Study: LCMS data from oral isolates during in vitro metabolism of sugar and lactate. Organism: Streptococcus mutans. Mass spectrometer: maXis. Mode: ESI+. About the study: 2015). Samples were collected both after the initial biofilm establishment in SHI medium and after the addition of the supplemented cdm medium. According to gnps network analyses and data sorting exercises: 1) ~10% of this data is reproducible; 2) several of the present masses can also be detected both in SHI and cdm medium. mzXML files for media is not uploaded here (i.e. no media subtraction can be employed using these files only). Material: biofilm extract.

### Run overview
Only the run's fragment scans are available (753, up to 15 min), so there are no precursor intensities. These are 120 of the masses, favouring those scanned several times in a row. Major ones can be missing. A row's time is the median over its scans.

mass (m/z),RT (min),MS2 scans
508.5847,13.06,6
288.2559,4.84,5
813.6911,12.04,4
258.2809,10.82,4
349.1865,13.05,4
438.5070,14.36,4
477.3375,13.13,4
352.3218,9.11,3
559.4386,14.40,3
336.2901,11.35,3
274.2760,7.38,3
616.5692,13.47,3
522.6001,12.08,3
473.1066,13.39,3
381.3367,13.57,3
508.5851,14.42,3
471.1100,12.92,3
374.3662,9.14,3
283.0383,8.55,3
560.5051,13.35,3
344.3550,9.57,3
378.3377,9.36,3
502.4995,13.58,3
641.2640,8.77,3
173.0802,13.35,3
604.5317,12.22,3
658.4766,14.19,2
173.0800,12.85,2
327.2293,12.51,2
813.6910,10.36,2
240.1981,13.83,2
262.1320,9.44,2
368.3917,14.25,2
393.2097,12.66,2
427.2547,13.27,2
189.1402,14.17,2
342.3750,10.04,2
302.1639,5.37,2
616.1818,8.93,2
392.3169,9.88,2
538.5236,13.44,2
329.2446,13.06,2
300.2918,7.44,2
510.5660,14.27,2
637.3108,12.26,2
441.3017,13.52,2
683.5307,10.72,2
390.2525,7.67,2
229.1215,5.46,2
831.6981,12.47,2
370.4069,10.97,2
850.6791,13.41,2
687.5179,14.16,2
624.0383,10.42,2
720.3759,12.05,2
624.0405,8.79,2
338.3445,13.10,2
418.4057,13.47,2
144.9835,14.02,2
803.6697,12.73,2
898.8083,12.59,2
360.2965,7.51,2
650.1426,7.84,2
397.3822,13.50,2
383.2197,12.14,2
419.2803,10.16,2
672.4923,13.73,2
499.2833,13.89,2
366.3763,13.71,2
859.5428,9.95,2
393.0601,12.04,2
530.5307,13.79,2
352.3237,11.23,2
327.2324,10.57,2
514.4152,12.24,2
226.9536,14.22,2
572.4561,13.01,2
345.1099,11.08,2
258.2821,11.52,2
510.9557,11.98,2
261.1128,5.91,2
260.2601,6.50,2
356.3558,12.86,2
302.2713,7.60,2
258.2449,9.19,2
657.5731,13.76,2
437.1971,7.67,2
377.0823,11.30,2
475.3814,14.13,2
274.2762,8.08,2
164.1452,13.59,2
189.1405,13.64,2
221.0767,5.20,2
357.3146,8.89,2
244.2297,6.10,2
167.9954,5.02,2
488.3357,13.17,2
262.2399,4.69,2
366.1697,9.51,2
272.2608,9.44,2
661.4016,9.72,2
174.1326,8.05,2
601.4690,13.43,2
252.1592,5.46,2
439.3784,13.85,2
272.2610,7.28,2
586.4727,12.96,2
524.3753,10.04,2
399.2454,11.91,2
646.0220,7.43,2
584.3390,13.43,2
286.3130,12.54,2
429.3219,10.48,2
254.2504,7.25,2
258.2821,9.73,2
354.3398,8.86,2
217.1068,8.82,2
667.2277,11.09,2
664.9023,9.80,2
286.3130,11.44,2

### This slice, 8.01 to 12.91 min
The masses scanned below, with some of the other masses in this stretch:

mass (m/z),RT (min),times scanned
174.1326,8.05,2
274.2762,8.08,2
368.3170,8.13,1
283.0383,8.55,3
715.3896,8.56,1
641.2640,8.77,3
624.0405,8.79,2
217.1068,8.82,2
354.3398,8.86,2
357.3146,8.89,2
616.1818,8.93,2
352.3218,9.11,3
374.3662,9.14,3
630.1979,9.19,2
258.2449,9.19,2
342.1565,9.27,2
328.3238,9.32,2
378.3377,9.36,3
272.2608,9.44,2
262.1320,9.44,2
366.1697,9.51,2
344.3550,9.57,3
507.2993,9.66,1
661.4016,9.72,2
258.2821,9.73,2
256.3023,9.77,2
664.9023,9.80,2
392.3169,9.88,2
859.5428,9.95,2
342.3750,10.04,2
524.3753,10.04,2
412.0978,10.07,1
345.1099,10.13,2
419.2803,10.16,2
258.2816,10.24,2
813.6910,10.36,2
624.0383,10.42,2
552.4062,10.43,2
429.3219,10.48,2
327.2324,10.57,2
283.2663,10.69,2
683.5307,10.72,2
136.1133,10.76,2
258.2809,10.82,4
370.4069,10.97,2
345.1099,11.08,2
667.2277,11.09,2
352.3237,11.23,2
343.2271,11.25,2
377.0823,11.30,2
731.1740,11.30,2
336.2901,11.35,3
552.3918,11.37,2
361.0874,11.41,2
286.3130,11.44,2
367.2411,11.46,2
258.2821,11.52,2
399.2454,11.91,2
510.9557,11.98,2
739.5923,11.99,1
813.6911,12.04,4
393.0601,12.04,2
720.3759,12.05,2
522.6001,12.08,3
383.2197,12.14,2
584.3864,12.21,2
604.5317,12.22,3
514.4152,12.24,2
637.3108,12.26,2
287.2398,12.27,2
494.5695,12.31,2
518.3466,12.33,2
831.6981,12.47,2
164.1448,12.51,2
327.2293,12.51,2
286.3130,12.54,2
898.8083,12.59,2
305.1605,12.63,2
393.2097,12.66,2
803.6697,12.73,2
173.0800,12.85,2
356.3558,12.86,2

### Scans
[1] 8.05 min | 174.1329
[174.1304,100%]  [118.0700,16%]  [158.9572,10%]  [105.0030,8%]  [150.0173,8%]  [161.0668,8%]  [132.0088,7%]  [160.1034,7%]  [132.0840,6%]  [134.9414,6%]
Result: Precursor loses C3H6 to 132.0840, C4H8 to 118.0700. Formula: undetermined. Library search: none.

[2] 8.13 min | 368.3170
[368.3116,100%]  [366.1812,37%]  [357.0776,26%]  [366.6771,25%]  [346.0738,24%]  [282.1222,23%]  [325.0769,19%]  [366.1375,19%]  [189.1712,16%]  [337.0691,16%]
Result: Best ion formula, uncertain: C20H43NNaO3+. Another ion of the same compound would help confirm this. Some main peaks are unassigned, so the spectrum may be mixed.

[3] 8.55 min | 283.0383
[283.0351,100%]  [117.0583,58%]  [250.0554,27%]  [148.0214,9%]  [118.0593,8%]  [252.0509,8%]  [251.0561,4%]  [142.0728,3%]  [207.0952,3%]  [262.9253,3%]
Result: Candidate ion formulas, none certain: C11H11N2O5S+ 0.23. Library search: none.

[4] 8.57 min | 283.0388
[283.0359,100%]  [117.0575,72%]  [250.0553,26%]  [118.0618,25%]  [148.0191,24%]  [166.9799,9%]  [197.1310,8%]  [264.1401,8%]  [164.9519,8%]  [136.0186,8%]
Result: Candidate ion formulas, none certain: C11H11N2O5S+ 0.32. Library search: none.

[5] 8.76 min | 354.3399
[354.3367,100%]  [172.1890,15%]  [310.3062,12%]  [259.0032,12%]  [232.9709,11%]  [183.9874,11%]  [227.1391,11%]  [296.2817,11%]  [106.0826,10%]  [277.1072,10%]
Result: Best ion formula, uncertain: C22H44NO2+. This scan alone may not settle the call.

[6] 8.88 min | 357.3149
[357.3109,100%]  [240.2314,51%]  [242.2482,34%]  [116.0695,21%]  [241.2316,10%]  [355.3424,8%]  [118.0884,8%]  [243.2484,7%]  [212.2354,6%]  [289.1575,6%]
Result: Small ions: 116.0695 C5H10NO2+. Candidate ion formulas, none certain: C20H41N2O3+ 0.23. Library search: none.

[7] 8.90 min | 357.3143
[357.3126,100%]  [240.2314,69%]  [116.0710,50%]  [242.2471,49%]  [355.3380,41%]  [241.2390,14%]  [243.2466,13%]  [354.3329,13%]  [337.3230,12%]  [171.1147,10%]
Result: Small ions: 116.0710 C5H10NO2+. Candidate ion formulas, none certain: C20H41N2O3+ 0.20. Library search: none.

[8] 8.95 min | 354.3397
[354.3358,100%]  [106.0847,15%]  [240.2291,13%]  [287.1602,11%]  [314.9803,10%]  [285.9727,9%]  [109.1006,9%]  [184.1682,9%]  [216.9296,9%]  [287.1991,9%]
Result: Best ion formula, uncertain: C22H44NO2+. This scan alone may not settle the call.

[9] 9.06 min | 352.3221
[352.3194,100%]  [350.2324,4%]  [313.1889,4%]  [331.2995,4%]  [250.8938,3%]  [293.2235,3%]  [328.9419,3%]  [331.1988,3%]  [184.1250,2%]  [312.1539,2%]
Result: Best ion formula, uncertain: C20H43NNaO2+. Another ion of the same compound would help confirm this.

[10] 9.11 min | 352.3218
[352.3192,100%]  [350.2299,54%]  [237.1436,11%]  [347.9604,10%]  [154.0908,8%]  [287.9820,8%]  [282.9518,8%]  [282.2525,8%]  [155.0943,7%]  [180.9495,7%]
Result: Best ion formula, uncertain: C20H43NNaO2+. Another ion of the same compound would help confirm this.

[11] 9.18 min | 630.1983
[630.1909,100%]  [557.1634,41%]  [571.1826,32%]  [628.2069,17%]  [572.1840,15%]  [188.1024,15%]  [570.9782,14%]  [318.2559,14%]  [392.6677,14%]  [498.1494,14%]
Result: Precursor loses C5H8O4 to 498.1494. Formula: undetermined. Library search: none.

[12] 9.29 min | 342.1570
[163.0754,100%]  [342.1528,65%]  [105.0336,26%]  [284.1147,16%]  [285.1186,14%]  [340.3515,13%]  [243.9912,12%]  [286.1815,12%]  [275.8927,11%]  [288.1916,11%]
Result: Candidate ion formulas, none certain: C16H24NO7+ 0.09. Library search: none.

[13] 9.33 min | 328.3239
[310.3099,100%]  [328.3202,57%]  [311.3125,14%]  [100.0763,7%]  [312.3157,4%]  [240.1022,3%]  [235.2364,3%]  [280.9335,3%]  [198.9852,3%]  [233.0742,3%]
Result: Likely formula C20H41NO2 ([M+H]+, ion C20H42NO2+). (p = 0.77).
Fragment ions: 328.3202: C20H42NO2+ precursor; 310.3099: C20H40NO+ loss of H2O; 100.0763: C5H10NO+

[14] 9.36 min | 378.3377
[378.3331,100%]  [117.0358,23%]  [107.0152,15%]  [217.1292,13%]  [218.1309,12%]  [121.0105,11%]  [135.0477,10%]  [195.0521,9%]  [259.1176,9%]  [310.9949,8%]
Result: Best ion formula, uncertain: C22H45NNaO2+. Another ion of the same compound would help confirm this.

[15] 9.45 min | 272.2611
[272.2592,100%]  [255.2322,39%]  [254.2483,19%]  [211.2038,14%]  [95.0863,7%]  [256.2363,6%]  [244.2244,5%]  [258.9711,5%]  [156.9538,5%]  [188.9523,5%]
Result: [M+H]+ of C16H33NO2; a weak lead is Myristoyl Ethanolamide, CCCCCCCCCCCCCC(=O)NCCO or something close to it. (p = 0.57).
Fragment ions: 272.2592: C16H34NO2+ precursor; 255.2322: C16H31O2+ loss of NH3; 254.2483: C16H32NO+ loss of H2O; 244.2244: C14H30NO2+ loss of C2H4; 211.2038: C14H27O+ loss of C2H7NO; 95.0863: C7H11+
Possible structures for C16H33NO2 [M+H]+ (probability): Myristoyl Ethanolamide, CCCCCCCCCCCCCC(=O)NCCO (31%); not listed (69%)

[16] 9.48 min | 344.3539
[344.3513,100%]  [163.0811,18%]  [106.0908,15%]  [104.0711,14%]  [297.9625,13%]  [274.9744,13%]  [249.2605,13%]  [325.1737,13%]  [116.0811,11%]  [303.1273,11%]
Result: Best ion formula, uncertain: C21H46NO2+. This scan alone may not settle the call.

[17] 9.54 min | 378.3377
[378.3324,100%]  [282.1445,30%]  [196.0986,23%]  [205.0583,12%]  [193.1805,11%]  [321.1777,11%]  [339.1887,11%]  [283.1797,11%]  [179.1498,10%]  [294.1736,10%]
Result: Best ion formula, uncertain: C22H45NNaO2+. Another ion of the same compound would help confirm this. Some main peaks are unassigned, so the spectrum may be mixed.

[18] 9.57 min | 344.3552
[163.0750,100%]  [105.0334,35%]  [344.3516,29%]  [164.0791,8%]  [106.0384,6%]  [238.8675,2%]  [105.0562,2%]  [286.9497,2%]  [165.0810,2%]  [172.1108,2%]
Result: Best ion formula, uncertain: C21H46NO2+.

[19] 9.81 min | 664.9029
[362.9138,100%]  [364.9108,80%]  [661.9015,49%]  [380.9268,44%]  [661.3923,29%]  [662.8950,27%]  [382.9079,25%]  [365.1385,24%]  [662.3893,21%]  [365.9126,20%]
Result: Reads as inorganic or metal-containing ion. This scan alone may not settle the call. (p = 0.78)

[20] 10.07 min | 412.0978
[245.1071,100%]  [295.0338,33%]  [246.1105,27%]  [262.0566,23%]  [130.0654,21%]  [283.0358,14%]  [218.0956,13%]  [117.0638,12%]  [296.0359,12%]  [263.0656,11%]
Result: Small ions: 117.0638 C4H9N2O2+. Candidate ion formulas, none certain: C21H19NO6P+ 0.18; C20H18N3O5S+ 0.10. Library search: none.

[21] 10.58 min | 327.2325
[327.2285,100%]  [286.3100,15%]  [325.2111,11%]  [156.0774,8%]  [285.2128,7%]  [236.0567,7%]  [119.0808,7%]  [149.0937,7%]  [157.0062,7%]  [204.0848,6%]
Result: The ion is C20H32NaO2+. Another ion of the same compound would help confirm this.

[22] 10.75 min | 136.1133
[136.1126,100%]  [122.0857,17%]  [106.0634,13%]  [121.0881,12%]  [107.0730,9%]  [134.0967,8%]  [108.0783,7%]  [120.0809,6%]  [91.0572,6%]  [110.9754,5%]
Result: The ion is C9H14N+.

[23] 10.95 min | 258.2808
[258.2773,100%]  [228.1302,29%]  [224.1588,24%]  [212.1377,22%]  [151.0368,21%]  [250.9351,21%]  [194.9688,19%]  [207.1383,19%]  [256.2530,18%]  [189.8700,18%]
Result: Best ion formula, uncertain: C16H36NO+. This scan alone may not settle the call. Some main peaks are unassigned, so the spectrum may be mixed.

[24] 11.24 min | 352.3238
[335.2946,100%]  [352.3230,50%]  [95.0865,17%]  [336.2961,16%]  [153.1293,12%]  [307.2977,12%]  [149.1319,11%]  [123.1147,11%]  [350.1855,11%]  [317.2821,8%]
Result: Best ion formula, uncertain: C22H42NO2+. (p = 0.80).
Fragment ions: 352.3230: C22H42NO2+ precursor; 335.2946: C22H39O2+ loss of NH3; 317.2821: C22H37O+ loss of H2O + NH3; 307.2977: C21H39O+ loss of CH3NO; 149.1319: C11H17+; 123.1147: C9H15+; 95.0865: C7H11+

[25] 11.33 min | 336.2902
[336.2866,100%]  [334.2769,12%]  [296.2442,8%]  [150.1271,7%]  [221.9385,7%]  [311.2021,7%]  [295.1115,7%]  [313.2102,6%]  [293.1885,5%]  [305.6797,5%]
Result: Best ion formula, uncertain: C21H38NO2+.

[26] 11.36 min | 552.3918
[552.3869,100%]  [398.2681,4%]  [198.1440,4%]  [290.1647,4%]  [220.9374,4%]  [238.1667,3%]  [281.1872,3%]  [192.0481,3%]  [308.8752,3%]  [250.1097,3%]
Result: Best ion formula, uncertain: C29H55NNaO7+. Another ion of the same compound would help confirm this.

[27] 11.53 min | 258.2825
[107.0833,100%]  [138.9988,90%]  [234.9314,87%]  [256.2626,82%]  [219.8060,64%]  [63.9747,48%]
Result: Best ion formula, uncertain: C16H36NO+. This scan alone may not settle the call.

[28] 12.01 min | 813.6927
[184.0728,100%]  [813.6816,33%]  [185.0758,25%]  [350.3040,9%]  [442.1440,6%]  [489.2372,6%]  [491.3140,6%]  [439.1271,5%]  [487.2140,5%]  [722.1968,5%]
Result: Likely the lipid SM 42:2;O2 (C47H93N2O6P, [M+H]+). (p = 0.74).
Fragment ions: 813.6816: C47H94N2O6P+ precursor; 350.3040: C22H40NO2+; 184.0728: C5H15NO4P+

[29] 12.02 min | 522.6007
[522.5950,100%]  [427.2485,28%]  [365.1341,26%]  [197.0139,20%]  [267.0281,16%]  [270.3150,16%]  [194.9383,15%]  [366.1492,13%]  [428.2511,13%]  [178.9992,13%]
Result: Best ion formula, uncertain: C36H76N+. This scan alone may not settle the call. Some main peaks are unassigned, so the spectrum may be mixed.

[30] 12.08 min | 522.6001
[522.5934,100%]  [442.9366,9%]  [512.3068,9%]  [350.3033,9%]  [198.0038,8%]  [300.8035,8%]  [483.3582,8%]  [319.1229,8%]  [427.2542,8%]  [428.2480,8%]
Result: Best ion formula, uncertain: C36H76N+. This scan alone may not settle the call.

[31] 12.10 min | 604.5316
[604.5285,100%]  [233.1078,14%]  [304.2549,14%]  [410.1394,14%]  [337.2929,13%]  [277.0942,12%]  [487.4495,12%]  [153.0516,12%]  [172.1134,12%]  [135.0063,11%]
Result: The ion is C36H71NNaO4+. Another ion of the same compound would help confirm this.

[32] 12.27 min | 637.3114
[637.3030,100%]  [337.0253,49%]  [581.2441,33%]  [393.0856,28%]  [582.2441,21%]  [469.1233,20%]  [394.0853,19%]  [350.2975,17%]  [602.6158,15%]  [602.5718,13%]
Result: Best ion formula, uncertain: C33H51O8P2+. This scan alone may not settle the call.

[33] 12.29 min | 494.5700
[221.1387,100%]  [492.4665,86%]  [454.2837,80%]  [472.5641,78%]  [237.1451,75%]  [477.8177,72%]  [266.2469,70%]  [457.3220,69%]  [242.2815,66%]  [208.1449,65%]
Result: Best ion formula, uncertain: C34H72N+. This scan alone may not settle the call.

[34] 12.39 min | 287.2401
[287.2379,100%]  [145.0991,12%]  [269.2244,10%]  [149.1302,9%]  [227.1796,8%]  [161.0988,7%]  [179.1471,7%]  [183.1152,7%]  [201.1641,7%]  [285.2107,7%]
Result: Best ion formula, uncertain: C20H31O+.

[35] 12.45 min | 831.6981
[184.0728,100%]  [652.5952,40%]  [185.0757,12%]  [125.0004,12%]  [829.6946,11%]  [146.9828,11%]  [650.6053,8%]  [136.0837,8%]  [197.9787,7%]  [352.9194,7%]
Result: Best ion formula, uncertain: C47H96N2O7P+. (p = 0.68).
Fragment ions: 197.9787: C3H5NO7P+; 184.0728: C5H15NO4P+; 146.9828: C4H4O4P+; 125.0004: C2H6O4P+

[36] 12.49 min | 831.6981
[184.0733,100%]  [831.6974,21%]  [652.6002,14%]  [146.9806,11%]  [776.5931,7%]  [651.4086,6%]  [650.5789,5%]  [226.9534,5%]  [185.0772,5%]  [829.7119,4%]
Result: Likely the lipid SM 42:1;O3 (C47H95N2O7P, [M+H]+). (p = 0.74)

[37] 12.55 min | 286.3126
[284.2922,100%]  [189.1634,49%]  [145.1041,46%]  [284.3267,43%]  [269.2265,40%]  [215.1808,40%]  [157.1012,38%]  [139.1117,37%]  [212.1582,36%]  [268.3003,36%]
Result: Best ion formula, uncertain: C18H40NO+. This scan alone may not settle the call.

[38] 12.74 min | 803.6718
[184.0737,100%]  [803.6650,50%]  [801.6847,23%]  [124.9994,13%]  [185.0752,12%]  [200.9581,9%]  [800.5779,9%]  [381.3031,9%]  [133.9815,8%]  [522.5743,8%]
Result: Best ion formula, uncertain: C45H92N2O7P+.

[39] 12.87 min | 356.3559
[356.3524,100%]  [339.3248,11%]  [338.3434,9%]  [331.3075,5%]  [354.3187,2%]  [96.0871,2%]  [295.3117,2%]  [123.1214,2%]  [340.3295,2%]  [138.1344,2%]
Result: Likely formula C22H45NO2 ([M+H]+, ion C22H46NO2+).

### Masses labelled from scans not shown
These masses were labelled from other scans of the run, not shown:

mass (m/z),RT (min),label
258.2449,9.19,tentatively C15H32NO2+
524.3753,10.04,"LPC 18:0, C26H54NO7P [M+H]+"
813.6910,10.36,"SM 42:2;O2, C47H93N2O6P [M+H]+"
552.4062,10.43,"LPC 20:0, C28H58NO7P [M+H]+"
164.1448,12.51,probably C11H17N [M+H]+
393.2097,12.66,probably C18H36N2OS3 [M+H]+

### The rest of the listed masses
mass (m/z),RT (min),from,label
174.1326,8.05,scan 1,unlabelled
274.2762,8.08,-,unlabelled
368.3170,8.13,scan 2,tentatively C20H43NNaO3+ (the spectrum may be mixed)
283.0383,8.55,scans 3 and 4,unlabelled
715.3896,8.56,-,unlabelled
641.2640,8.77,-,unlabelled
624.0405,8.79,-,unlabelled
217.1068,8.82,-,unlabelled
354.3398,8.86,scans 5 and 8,tentatively C22H44NO2+
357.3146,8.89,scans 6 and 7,unlabelled
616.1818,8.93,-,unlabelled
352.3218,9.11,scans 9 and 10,tentatively C20H43NNaO2+
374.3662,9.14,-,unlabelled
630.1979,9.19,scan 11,unlabelled
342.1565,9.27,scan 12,unlabelled
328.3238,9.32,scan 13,probably C20H41NO2 [M+H]+
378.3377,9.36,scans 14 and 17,tentatively C22H45NNaO2+
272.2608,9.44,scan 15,"tentatively Myristoyl Ethanolamide or an isomer, C16H33NO2 [M+H]+"
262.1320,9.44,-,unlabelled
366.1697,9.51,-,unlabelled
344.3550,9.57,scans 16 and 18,tentatively C21H46NO2+
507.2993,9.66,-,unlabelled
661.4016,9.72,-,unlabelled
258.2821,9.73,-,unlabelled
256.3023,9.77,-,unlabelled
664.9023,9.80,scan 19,probably an inorganic or metal-containing ion
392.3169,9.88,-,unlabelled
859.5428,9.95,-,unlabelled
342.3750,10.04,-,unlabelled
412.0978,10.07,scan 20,unlabelled
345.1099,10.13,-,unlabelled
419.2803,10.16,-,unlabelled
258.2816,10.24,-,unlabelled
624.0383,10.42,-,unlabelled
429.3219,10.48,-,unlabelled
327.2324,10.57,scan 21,probably C20H32NaO2+
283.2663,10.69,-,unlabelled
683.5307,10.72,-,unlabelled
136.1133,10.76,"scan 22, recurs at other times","probably C9H14N+ (perhaps background, or a peak's tail)"
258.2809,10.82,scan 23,tentatively C16H36NO+ (the spectrum may be mixed)
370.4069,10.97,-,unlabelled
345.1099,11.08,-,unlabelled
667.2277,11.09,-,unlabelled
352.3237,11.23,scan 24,tentatively C22H42NO2+
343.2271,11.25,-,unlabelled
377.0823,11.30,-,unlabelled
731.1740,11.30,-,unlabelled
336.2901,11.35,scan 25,tentatively C21H38NO2+
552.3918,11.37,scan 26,tentatively C29H55NNaO7+
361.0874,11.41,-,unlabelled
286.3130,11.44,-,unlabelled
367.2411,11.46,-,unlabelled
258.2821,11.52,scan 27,tentatively C16H36NO+
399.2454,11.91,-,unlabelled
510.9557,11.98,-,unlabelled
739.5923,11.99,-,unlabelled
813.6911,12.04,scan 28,"likely SM 42:2;O2, C47H93N2O6P [M+H]+"
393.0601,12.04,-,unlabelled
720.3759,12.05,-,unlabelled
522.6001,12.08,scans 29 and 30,tentatively C36H76N+ (the spectrum may be mixed)
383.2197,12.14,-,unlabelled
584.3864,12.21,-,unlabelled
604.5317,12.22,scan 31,probably C36H71NNaO4+
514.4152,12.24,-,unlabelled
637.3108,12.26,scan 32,tentatively C33H51O8P2+
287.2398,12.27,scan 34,tentatively C20H31O+
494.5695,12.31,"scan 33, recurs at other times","tentatively C34H72N+ (perhaps background, or a peak's tail)"
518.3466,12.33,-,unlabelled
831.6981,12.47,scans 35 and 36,"likely SM 42:1;O3, C47H95N2O7P [M+H]+"
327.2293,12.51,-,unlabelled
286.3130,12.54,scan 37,tentatively C18H40NO+
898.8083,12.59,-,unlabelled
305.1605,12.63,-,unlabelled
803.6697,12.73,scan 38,tentatively C45H92N2O7P+
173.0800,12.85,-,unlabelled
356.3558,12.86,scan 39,probably C22H45NO2 [M+H]+